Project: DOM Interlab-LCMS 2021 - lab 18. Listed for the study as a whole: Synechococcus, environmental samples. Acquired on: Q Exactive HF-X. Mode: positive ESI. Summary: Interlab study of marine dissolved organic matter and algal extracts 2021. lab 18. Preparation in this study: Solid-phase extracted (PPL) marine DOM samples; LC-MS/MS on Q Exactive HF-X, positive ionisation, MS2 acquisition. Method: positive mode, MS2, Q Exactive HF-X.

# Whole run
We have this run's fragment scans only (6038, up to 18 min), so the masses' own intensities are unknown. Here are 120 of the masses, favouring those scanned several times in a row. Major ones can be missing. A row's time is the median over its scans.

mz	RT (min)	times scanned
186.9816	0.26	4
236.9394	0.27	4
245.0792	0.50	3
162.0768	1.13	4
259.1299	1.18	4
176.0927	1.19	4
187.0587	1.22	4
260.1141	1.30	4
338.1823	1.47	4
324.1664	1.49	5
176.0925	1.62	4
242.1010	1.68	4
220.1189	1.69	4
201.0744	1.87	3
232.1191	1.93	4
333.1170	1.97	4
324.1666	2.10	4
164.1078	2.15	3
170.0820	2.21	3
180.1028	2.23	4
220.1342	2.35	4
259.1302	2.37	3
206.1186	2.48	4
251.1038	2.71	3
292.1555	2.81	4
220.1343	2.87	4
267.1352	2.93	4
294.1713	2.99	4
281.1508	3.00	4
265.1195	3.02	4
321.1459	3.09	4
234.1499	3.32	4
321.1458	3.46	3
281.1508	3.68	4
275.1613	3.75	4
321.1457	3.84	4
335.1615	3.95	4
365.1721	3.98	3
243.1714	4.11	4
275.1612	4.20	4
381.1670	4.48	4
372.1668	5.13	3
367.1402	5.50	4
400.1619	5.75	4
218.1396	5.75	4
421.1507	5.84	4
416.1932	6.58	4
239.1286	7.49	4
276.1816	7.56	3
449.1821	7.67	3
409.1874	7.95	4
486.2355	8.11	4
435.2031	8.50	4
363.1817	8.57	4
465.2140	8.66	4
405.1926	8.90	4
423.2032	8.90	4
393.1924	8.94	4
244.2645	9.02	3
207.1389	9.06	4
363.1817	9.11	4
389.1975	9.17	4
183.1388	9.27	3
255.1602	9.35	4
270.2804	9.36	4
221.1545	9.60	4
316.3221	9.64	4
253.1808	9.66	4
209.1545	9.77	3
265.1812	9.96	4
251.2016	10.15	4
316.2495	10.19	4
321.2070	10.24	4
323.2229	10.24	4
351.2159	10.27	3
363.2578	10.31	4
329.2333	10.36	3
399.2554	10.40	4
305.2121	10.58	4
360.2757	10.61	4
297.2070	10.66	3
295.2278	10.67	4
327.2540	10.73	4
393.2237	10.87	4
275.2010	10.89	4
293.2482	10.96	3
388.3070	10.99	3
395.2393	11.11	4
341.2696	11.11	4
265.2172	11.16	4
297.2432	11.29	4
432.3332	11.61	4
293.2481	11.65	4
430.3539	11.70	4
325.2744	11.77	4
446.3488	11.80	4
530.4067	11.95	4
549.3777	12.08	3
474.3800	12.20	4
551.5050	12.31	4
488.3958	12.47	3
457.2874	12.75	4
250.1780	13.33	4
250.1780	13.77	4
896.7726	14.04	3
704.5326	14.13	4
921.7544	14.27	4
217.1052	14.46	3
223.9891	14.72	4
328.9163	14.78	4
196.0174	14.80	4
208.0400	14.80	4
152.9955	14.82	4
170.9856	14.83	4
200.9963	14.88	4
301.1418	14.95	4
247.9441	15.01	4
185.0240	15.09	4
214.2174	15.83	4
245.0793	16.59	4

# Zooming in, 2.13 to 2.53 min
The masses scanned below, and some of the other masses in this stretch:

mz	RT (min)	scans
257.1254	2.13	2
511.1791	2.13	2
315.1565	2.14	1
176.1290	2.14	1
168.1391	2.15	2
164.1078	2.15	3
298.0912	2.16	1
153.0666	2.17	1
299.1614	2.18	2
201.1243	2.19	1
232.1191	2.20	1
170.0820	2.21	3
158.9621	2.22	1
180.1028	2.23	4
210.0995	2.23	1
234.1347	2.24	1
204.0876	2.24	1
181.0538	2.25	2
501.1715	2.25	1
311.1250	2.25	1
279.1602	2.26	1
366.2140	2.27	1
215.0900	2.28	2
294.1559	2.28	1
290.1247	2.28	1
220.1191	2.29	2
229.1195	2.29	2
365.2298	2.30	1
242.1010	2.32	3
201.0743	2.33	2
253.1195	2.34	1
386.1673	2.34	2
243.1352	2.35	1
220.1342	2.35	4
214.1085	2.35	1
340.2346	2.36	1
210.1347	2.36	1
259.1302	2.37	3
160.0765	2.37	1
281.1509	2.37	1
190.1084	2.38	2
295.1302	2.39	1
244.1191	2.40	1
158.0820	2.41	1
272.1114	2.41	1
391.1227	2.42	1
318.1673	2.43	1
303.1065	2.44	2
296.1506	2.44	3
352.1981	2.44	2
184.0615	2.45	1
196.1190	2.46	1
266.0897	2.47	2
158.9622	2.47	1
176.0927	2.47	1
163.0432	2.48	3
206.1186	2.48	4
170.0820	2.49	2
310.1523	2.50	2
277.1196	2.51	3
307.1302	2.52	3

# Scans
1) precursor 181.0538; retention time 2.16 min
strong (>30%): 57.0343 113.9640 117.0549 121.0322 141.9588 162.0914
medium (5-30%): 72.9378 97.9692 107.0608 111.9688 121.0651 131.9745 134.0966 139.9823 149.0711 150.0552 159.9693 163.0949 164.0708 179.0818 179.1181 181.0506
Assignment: Ion formula probably C6H13O4S+. This spectrum alone may not be enough to confirm it.

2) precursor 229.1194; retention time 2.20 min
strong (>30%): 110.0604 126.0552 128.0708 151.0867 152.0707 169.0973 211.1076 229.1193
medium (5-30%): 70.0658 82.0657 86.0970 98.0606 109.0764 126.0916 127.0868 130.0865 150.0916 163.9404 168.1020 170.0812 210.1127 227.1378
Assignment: Composition C10H17N2O4+; not identified further. Estimated probability 1.00.
Assigned peaks:
- 70.0658 = C4H8N+
- 82.0657 = C5H8N+
- 86.0970 = C5H12N+
- 98.0606 = C5H8NO+
- 109.0764 = C6H9N2+
- 110.0604 = C6H8NO+
- 126.0552 = C6H8NO2+
- 126.0916 = C7H12NO+
- 127.0868 = C6H11N2O+
- 128.0708 = C6H10NO2+
- 130.0865 = C6H12NO2+ (C4H5NO2 lost)
- 150.0916 = C9H12NO+ (CH5NO3 lost)
- 151.0867 = C8H11N2O+ (C2H6O3 lost)
- 152.0707 = C8H10NO2+ (C2H7NO2 lost)
- 168.1020 = C9H14NO2+ (CH3NO2 lost)
- 169.0973 = C8H13N2O2+ (C2H4O2 lost)
- 170.0812 = C8H12NO3+ (C2H5NO lost)
- 211.1076 = C10H15N2O3+ (H2O lost)
- 229.1193 = C10H17N2O4+ precursor

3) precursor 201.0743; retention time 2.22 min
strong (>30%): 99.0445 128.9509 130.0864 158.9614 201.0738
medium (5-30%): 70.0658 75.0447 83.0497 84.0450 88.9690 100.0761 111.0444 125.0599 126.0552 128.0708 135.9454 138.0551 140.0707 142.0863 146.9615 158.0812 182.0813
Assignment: Small ions: 99.0445 C5H7O2+, 84.0450 C4H6NO+, 75.0447 C3H7O2+, 70.0658 C4H8N+. Commonly read as 84.0450 (glutamate or glutamine fragment), 70.0658 (proline immonium), though other structures fit. No confident formula. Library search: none.

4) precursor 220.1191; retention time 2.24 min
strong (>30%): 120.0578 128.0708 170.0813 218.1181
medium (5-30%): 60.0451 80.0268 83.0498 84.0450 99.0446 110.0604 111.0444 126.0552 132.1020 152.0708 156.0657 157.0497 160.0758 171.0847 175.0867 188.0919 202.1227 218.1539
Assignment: Likely formula C9H17NO5 ([M+H]+, ion C9H18NO5+). Estimated probability 0.96. Likely class: Organooxygen compounds.
Assigned peaks:
- 60.0451 = C2H6NO+
- 83.0498 = C5H7O+
- 84.0450 = C4H6NO+
- 99.0446 = C5H7O2+
- 110.0604 = C6H8NO+
- 111.0444 = C6H7O2+
- 120.0578 = C8H8O+•
- 126.0552 = C6H8NO2+
- 128.0708 = C6H10NO2+ (C3H8O3 lost)
- 132.1020 = C6H14NO2+ (C3H4O3 lost)
- 152.0708 = C8H10NO2+
- 156.0657 = C7H10NO3+
- 157.0497 = C7H9O4+
- 170.0813 = C8H12NO3+
- 188.0919 = C8H14NO4+ (CH4O lost)

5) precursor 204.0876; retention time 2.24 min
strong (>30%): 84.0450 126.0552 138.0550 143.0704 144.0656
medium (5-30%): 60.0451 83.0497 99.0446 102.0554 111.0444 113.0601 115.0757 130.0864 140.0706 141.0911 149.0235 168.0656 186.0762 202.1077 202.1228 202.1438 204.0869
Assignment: Composition C8H14NO5+; not identified further. Estimated probability 0.99.
Assigned peaks:
- 60.0451 = C2H6NO+
- 83.0497 = C5H7O+
- 84.0450 = C4H6NO+
- 99.0446 = C5H7O2+
- 102.0554 = C4H8NO2+
- 111.0444 = C6H7O2+ (C2H7NO3 lost)
- 113.0601 = C6H9O2+ (C2H5NO3 lost)
- 115.0757 = C6H11O2+ (C2H3NO3 lost)
- 126.0552 = C6H8NO2+ (C2H6O3 lost)
- 130.0864 = C6H12NO2+ (C2H2O3 lost)
- 138.0550 = C7H8NO2+
- 140.0706 = C7H10NO2+ (CH2O2 + H2O lost)
- 143.0704 = C7H11O3+ (CH3NO2 lost)
- 144.0656 = C6H10NO3+ (C2H4O2 lost)
- 168.0656 = C8H10NO3+ (2 H2O lost)
- 186.0762 = C8H12NO4+ (H2O lost)
- 204.0869 = C8H14NO5+ precursor

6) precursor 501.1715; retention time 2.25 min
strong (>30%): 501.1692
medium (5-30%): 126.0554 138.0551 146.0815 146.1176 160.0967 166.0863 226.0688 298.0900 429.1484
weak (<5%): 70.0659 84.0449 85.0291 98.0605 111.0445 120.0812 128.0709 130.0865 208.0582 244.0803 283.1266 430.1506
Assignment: Composition C19H30N2NaO12+; not identified further. Another ion of the same compound would help confirm this. Estimated probability 0.96.
Assigned peaks:
- 70.0659 = C4H8N+
- 84.0449 = C4H6NO+
- 85.0291 = C4H5O2+
- 98.0605 = C5H8NO+
- 111.0445 = C6H7O2+
- 120.0812 = C8H10N+
- 126.0554 = C6H8NO2+
- 128.0709 = C6H10NO2+
- 130.0865 = C6H12NO2+
- 138.0551 = C7H8NO2+
- 146.0815 = C6H12NO3+
- 146.1176 = C7H16NO2+
- 160.0967 = C7H14NO3+
- 166.0863 = C9H12NO2+
- 208.0582 = C8H11NNaO4+
- 226.0688 = C8H13NNaO5+
- 244.0803 = C8H15NNaO6+
- 283.1266 = C11H20N2NaO5+
- 298.0900 = C11H17NNaO7+
- 429.1484 = C16H26N2NaO10+ (C3H4O2 lost)
- 501.1692 = C19H30N2NaO12+ precursor

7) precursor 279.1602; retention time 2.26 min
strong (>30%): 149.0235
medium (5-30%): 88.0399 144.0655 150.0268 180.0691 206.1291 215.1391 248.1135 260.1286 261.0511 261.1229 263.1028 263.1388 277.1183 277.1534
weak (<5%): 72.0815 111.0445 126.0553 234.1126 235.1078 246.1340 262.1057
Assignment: Likely formula C16H22O4 ([M+H]+, ion C16H23O4+). Estimated probability 0.96. Likely class: Benzene and substituted derivatives.
Assigned peaks:
- 111.0445 = C6H7O2+
- 149.0235 = C8H5O3+
Ranked candidates for C16H22O4 [M+H]+:
- Dibutyl phthalate, CCCCOC(=O)c1ccccc1C(=O)OCCCC, p=24%
- Diisobutyl phthalate, CC(C)COC(=O)c1ccccc1C(=O)OCC(C)C, p=5%
- Butyl isobutyl phthalate, CCCCOC(=O)c1ccccc1C(=O)OCC(C)C, p=3%
- none of these, p=68%

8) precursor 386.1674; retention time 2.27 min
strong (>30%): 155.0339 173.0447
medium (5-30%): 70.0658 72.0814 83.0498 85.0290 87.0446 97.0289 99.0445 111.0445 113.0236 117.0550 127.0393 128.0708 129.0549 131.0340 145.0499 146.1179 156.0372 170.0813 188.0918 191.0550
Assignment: Likely formula C14H24O11 ([M+NH4]+, ion C14H28NO11+). Estimated probability 0.97. Likely class: Organooxygen compounds.
Assigned peaks:
- 83.0498 = C5H7O+
- 85.0290 = C4H5O2+
- 87.0446 = C4H7O2+
- 97.0289 = C5H5O2+
- 99.0445 = C5H7O2+
- 111.0445 = C6H7O2+
- 113.0236 = C5H5O3+
- 117.0550 = C5H9O3+
- 127.0393 = C6H7O3+
- 129.0549 = C6H9O3+
- 131.0340 = C5H7O4+
- 145.0499 = C6H9O4+
- 155.0339 = C7H7O4+
- 170.0813 = C8H12NO3+
- 173.0447 = C7H9O5+
- 188.0918 = C8H14NO4+
- 191.0550 = C7H11O6+

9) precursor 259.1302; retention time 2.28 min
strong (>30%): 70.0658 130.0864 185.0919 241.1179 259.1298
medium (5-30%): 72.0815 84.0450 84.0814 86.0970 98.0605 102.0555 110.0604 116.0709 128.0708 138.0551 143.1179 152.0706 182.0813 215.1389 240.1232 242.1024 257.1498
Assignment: Composition C11H19N2O5+; not identified further. Estimated probability 1.00. Likely class: Carboxylic acids and derivatives.
Assigned peaks:
- 70.0658 = C4H8N+
- 72.0815 = C4H10N+
- 84.0450 = C4H6NO+
- 84.0814 = C5H10N+
- 86.0970 = C5H12N+
- 98.0605 = C5H8NO+
- 102.0555 = C4H8NO2+
- 110.0604 = C6H8NO+
- 116.0709 = C5H10NO2+
- 128.0708 = C6H10NO2+
- 130.0864 = C6H12NO2+
- 138.0551 = C7H8NO2+
- 143.1179 = C7H15N2O+
- 152.0706 = C8H10NO2+
- 182.0813 = C9H12NO3+ (C2H7NO2 lost)
- 185.0919 = C8H13N2O3+ (C3H6O2 lost)
- 215.1389 = C10H19N2O3+ (CO2 lost)
- 241.1179 = C11H17N2O4+ (H2O lost)
- 242.1024 = C11H16NO5+ (NH3 lost)
- 259.1298 = C11H19N2O5+ precursor

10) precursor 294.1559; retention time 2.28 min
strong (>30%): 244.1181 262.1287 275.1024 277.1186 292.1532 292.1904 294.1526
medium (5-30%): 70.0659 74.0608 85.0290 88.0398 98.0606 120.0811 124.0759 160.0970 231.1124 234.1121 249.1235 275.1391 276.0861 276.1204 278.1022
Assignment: Ion formula probably C12H24NO7+. Estimated probability 0.51.
Assigned peaks:
- 70.0659 = C4H8N+
- 74.0608 = C3H8NO+
- 85.0290 = C4H5O2+
- 88.0398 = C3H6NO2+
- 98.0606 = C5H8NO+
- 120.0811 = C8H10N+
- 124.0759 = C7H10NO+
- 160.0970 = C7H14NO3+
- 244.1181 = C11H18NO5+
- 262.1287 = C11H20NO6+ (CH4O lost)
- 294.1526 = C12H24NO7+ precursor

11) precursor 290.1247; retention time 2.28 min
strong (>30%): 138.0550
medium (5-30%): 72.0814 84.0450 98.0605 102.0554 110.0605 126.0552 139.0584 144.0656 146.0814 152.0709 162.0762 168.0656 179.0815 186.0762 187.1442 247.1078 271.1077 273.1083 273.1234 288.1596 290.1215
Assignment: Likely formula C12H19NO7 ([M+H]+, ion C12H20NO7+). Estimated probability 0.86.
Assigned peaks:
- 72.0814 = C4H10N+
- 84.0450 = C4H6NO+
- 98.0605 = C5H8NO+
- 102.0554 = C4H8NO2+
- 110.0605 = C6H8NO+
- 126.0552 = C6H8NO2+
- 138.0550 = C7H8NO2+
- 144.0656 = C6H10NO3+
- 146.0814 = C6H12NO3+
- 152.0709 = C8H10NO2+
- 162.0762 = C6H12NO4+
- 168.0656 = C8H10NO3+
- 186.0762 = C8H12NO4+
- 290.1215 = C12H20NO7+ precursor

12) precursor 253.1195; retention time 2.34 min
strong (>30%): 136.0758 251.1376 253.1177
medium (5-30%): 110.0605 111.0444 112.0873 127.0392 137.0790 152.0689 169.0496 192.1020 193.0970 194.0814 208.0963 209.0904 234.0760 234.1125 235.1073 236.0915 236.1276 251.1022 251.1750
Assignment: Composition C12H17N2O4+; not identified further. Estimated probability 0.97.
Assigned peaks:
- 110.0605 = C6H8NO+
- 111.0444 = C6H7O2+
- 127.0392 = C6H7O3+
- 136.0758 = C8H10NO+
- 169.0496 = C8H9O4+ (C4H8N2 lost)
- 192.1020 = C11H14NO2+ (CH3NO2 lost)
- 193.0970 = C10H13N2O2+ (C2H4O2 lost)
- 194.0814 = C10H12NO3+ (C2H5NO lost)
- 208.0963 = C11H14NO3+ (CH3NO lost)
- 235.1073 = C12H15N2O3+ (H2O lost)
- 236.0915 = C12H14NO4+ (NH3 lost)
- 253.1177 = C12H17N2O4+ precursor

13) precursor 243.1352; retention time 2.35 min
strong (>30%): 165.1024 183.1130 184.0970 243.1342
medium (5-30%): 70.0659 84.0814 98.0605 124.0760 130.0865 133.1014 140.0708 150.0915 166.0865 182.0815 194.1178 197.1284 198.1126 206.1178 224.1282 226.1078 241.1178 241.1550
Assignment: Composition C11H19N2O4+; not identified further. Estimated probability 0.98.
Assigned peaks:
- 70.0659 = C4H8N+
- 84.0814 = C5H10N+
- 98.0605 = C5H8NO+
- 124.0760 = C7H10NO+
- 130.0865 = C6H12NO2+
- 133.1014 = C10H13+
- 140.0708 = C7H10NO2+
- 150.0915 = C9H12NO+ (C2H7NO3 lost)
- 165.1024 = C9H13N2O+ (C2H6O3 lost)
- 166.0865 = C9H12NO2+ (C2H7NO2 lost)
- 182.0815 = C9H12NO3+ (C2H7NO lost)
- 183.1130 = C9H15N2O2+ (C2H4O2 lost)
- 184.0970 = C9H14NO3+ (C2H5NO lost)
- 197.1284 = C10H17N2O2+ (CH2O2 lost)
- 198.1126 = C10H16NO3+ (CH3NO lost)
- 226.1078 = C11H16NO4+ (NH3 lost)
- 243.1342 = C11H19N2O4+ precursor

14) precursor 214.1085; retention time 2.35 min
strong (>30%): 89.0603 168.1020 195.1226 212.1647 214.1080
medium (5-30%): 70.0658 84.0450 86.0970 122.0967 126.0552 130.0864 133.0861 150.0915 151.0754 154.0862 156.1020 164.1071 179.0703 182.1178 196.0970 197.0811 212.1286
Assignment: Likely formula C10H15NO4 ([M+H]+, ion C10H16NO4+). Estimated probability 0.96. Likely class: Carboxylic acids and derivatives.
Assigned peaks:
- 70.0658 = C4H8N+
- 84.0450 = C4H6NO+
- 86.0970 = C5H12N+
- 89.0603 = C4H9O2+
- 122.0967 = C8H12N+ (C2H4O4 lost)
- 126.0552 = C6H8NO2+ (C4H8O2 lost)
- 130.0864 = C6H12NO2+ (C4H4O2 lost)
- 133.0861 = C6H13O3+ (C4H3NO lost)
- 150.0915 = C9H12NO+ (CH2O2 + H2O lost)
- 151.0754 = C9H11O2+ (CH5NO2 lost)
- 154.0862 = C8H12NO2+ (C2H4O2 lost)
- 156.1020 = C8H14NO2+ (C2H2O2 lost)
- 168.1020 = C9H14NO2+ (CH2O2 lost)
- 179.0703 = C10H11O3+ (H2O + NH3 lost)
- 196.0970 = C10H14NO3+ (H2O lost)
- 197.0811 = C10H13O4+ (NH3 lost)
- 214.1080 = C10H16NO4+ precursor

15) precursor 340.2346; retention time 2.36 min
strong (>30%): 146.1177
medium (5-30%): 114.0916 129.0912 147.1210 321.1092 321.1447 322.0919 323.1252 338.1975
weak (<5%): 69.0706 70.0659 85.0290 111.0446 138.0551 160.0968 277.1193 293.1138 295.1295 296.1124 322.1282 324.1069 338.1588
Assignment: Tentative formulas, best first: C15H34NO7+ 0.09. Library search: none.

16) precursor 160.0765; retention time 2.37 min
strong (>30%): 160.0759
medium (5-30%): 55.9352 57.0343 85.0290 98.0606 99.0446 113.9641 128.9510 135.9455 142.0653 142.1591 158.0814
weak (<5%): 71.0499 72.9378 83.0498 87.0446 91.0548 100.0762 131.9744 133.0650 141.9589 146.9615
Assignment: Ion formula probably C10H10NO+. This spectrum alone may not be enough to confirm it.

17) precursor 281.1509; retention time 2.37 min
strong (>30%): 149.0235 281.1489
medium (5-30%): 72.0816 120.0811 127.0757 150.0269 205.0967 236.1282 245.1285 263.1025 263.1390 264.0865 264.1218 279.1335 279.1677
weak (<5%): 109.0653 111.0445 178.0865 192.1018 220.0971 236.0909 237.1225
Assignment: Composition C14H21N2O4+; not identified further. Estimated probability 0.96.
Assigned peaks:
- 72.0816 = C4H10N+
- 109.0653 = C7H9O+
- 111.0445 = C6H7O2+
- 120.0811 = C8H10N+
- 127.0757 = C7H11O2+
- 149.0235 = C8H5O3+
- 178.0865 = C10H12NO2+
- 192.1018 = C11H14NO2+ (C3H7NO2 lost)
- 205.0967 = C11H13N2O2+ (C3H8O2 lost)
- 220.0971 = C12H14NO3+ (C2H7NO lost)
- 236.0909 = C12H14NO4+ (C2H7N lost)
- 236.1282 = C13H18NO3+ (CH3NO lost)
- 237.1225 = C12H17N2O3+ (C2H4O lost)
- 245.1285 = C14H17N2O2+ (2 H2O lost)
- 263.1390 = C14H19N2O3+ (H2O lost)
- 281.1489 = C14H21N2O4+ precursor

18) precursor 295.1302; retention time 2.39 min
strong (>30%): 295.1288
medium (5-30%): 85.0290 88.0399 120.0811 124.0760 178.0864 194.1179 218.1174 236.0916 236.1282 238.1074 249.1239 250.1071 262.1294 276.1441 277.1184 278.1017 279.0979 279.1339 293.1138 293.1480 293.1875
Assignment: Likely formula C14H18N2O5 ([M+H]+, ion C14H19N2O5+). Estimated probability 0.85.
Assigned peaks:
- 85.0290 = C4H5O2+
- 88.0399 = C3H6NO2+
- 120.0811 = C8H10N+
- 124.0760 = C7H10NO+
- 178.0864 = C10H12NO2+
- 194.1179 = C11H16NO2+
- 218.1174 = C13H16NO2+ (CH3NO3 lost)
- 236.0916 = C12H14NO4+ (C2H5NO lost)
- 236.1282 = C13H18NO3+ (CHNO2 lost)
- 238.1074 = C12H16NO4+ (C2H3NO lost)
- 249.1239 = C13H17N2O3+ (CH2O2 lost)
- 250.1071 = C13H16NO4+ (CH3NO lost)
- 277.1184 = C14H17N2O4+ (H2O lost)
- 278.1017 = C14H16NO5+ (NH3 lost)
- 279.0979 = C13H15N2O5+ (CH4 lost)
- 295.1288 = C14H19N2O5+ precursor

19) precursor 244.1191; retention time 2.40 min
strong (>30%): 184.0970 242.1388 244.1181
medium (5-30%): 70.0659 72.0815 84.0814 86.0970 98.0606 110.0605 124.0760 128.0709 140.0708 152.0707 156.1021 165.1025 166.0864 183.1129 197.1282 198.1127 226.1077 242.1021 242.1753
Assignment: Ion formula probably C11H18NO5+. Estimated probability 0.83.
Assigned peaks:
- 70.0659 = C4H8N+
- 72.0815 = C4H10N+
- 84.0814 = C5H10N+
- 86.0970 = C5H12N+
- 98.0606 = C5H8NO+
- 110.0605 = C6H8NO+
- 124.0760 = C7H10NO+
- 128.0709 = C6H10NO2+
- 140.0708 = C7H10NO2+
- 152.0707 = C8H10NO2+ (C3H8O3 lost)
- 156.1021 = C8H14NO2+ (C3H4O3 lost)
- 166.0864 = C9H12NO2+ (C2H6O3 lost)
- 184.0970 = C9H14NO3+ (C2H4O2 lost)
- 198.1127 = C10H16NO3+ (CH2O2 lost)
- 226.1077 = C11H16NO4+ (H2O lost)
- 244.1181 = C11H18NO5+ precursor

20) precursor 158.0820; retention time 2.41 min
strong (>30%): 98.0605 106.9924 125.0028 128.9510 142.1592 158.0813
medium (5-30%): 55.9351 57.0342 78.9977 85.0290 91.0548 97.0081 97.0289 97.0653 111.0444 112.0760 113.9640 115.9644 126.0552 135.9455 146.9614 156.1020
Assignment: Likely formula C7H11NO3 ([M+H]+, ion C7H12NO3+). Some main peaks are unassigned, so the spectrum may be mixed.

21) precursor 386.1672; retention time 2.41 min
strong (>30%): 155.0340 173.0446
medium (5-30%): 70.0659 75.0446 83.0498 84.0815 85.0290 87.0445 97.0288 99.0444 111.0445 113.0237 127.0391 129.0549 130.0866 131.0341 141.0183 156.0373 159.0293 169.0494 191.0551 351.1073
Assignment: Likely formula C14H24O11 ([M+NH4]+, ion C14H28NO11+). Estimated probability 0.97. Likely class: Organooxygen compounds.
Assigned peaks:
- 75.0446 = C3H7O2+
- 83.0498 = C5H7O+
- 85.0290 = C4H5O2+
- 87.0445 = C4H7O2+
- 97.0288 = C5H5O2+
- 99.0444 = C5H7O2+
- 111.0445 = C6H7O2+
- 113.0237 = C5H5O3+
- 127.0391 = C6H7O3+
- 129.0549 = C6H9O3+
- 131.0341 = C5H7O4+
- 141.0183 = C6H5O4+
- 155.0340 = C7H7O4+
- 159.0293 = C6H7O5+
- 169.0494 = C8H9O4+
- 173.0446 = C7H9O5+
- 191.0551 = C7H11O6+

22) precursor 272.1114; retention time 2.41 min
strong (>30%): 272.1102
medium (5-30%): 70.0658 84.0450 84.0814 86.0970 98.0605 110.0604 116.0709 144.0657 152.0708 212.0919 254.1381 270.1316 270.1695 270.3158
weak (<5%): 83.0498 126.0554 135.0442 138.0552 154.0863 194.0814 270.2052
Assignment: Likely formula C10H19NO6 ([M+Na]+, ion C10H19NNaO6+). Estimated probability 0.87. Likely class: Organooxygen compounds. Another ion of the same compound would help confirm this.
Assigned peaks:
- 70.0658 = C4H8N+
- 83.0498 = C5H7O+
- 84.0450 = C4H6NO+
- 84.0814 = C5H10N+
- 86.0970 = C5H12N+
- 98.0605 = C5H8NO+
- 110.0604 = C6H8NO+
- 116.0709 = C5H10NO2+
- 126.0554 = C6H8NO2+
- 135.0442 = C8H7O2+
- 138.0552 = C7H8NO2+
- 144.0657 = C6H10NO3+
- 152.0708 = C8H10NO2+
- 154.0863 = C8H12NO2+
- 194.0814 = C10H12NO3+
- 212.0919 = C10H14NO4+
- 272.1102 = C10H19NNaO6+ precursor

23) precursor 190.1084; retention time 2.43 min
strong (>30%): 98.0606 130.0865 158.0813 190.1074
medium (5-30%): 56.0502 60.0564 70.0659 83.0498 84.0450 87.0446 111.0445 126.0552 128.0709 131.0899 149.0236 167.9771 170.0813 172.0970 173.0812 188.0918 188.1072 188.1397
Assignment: Composition C8H16NO4+; not identified further. Estimated probability 0.99.
Assigned peaks:
- 56.0502 = C3H6N+
- 70.0659 = C4H8N+
- 83.0498 = C5H7O+
- 84.0450 = C4H6NO+
- 87.0446 = C4H7O2+
- 98.0606 = C5H8NO+ (C3H8O3 lost)
- 111.0445 = C6H7O2+
- 126.0552 = C6H8NO2+
- 128.0709 = C6H10NO2+ (C2H6O2 lost)
- 130.0865 = C6H12NO2+ (C2H4O2 lost)
- 158.0813 = C7H12NO3+ (CH4O lost)
- 172.0970 = C8H14NO3+ (H2O lost)
- 173.0812 = C8H13O4+ (NH3 lost)
- 190.1074 = C8H16NO4+ precursor

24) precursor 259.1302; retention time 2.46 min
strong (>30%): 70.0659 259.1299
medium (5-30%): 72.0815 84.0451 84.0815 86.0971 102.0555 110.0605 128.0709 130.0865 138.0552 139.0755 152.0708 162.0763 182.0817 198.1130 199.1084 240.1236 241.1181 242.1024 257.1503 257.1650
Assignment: Likely formula C11H18N2O5 ([M+H]+, ion C11H19N2O5+). Estimated probability 0.94. Likely class: Carboxylic acids and derivatives.
Assigned peaks:
- 70.0659 = C4H8N+
- 72.0815 = C4H10N+
- 84.0451 = C4H6NO+
- 84.0815 = C5H10N+
- 86.0971 = C5H12N+
- 102.0555 = C4H8NO2+
- 110.0605 = C6H8NO+
- 128.0709 = C6H10NO2+
- 130.0865 = C6H12NO2+
- 138.0552 = C7H8NO2+
- 139.0755 = C8H11O2+
- 152.0708 = C8H10NO2+
- 162.0763 = C6H12NO4+ (C5H7NO lost)
- 182.0817 = C9H12NO3+ (C2H7NO2 lost)
- 198.1130 = C10H16NO3+ (CH3NO2 lost)
- 199.1084 = C9H15N2O3+ (C2H4O2 lost)
- 241.1181 = C11H17N2O4+ (H2O lost)
- 242.1024 = C11H16NO5+ (NH3 lost)
- 259.1299 = C11H19N2O5+ precursor

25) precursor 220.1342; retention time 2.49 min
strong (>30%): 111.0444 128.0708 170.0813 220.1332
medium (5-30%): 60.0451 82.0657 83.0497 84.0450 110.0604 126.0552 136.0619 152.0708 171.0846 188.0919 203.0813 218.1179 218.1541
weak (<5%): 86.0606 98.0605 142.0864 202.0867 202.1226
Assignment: Likely formula C13H17NO2 ([M+H]+, ion C13H18NO2+).

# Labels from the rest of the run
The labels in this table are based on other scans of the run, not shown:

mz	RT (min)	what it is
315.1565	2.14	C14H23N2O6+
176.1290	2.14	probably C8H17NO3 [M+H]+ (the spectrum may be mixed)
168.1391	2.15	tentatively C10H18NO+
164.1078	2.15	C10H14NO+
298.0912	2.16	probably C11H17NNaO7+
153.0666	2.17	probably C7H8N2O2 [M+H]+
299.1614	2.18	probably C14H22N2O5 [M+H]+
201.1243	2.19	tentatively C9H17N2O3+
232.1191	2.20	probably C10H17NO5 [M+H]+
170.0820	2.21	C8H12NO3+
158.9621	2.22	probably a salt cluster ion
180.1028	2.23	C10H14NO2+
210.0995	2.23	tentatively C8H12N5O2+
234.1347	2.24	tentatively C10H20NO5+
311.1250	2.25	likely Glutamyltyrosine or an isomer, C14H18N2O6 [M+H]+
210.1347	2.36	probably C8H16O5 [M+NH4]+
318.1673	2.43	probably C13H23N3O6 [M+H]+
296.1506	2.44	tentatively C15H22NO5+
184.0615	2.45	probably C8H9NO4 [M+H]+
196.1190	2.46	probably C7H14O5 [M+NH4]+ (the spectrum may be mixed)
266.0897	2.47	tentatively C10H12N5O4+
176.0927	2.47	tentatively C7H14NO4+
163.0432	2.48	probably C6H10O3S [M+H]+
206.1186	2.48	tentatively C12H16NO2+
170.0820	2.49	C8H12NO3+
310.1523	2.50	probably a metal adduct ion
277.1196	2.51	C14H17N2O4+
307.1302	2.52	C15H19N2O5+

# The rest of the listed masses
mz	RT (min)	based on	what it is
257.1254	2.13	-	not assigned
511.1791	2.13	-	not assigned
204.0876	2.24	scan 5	C8H14NO5+
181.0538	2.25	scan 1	tentatively C6H13O4S+
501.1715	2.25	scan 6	probably C19H30N2NaO12+
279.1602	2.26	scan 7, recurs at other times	probably C16H22O4 [M+H]+ (perhaps background, or a peak's tail)
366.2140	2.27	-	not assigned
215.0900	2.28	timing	probably [M+Na]+ of the molecule that gives 210.1347 (C8H16O5)
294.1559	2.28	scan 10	tentatively C12H24NO7+
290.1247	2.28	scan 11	probably C12H19NO7 [M+H]+
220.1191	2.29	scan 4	probably C9H17NO5 [M+H]+
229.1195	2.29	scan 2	C10H17N2O4+
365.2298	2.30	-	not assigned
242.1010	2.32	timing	probably [M+Na]+ of the molecule that gives 220.1191 (C9H17NO5)
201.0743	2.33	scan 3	not assigned
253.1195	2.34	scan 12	C12H17N2O4+
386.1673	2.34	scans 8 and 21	probably C14H24O11 [M+NH4]+
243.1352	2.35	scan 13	C11H19N2O4+
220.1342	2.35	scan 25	probably C13H17NO2 [M+H]+
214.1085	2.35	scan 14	probably C10H15NO4 [M+H]+
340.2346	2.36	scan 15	not assigned
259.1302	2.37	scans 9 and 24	probably C11H18N2O5 [M+H]+
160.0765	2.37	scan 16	tentatively C10H10NO+
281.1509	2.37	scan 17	C14H21N2O4+
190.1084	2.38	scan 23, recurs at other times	C8H16NO4+ (perhaps background, or a peak's tail)
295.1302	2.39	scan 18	probably C14H18N2O5 [M+H]+
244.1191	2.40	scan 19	tentatively C11H18NO5+
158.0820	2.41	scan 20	probably C7H11NO3 [M+H]+ (the spectrum may be mixed)
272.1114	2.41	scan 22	probably C10H19NO6 [M+Na]+
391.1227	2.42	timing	probably [M+Na]+ of the molecule that gives 386.1673 (C14H24O11)
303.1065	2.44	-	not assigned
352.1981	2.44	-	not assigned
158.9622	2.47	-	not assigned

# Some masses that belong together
- At 2.29 min, 2 masses probably come from one molecule, C9H17NO5: 220.1191 [M+H]+ and 242.1010 [M+Na]+.
- At 2.34 min, 2 masses probably come from one molecule, C14H24O11: 386.1673 [M+NH4]+ and 391.1227 [M+Na]+.
- At 2.36 min, 2 masses probably come from one molecule, C8H16O5: 210.1347 [M+NH4]+ and 215.0900 [M+Na]+.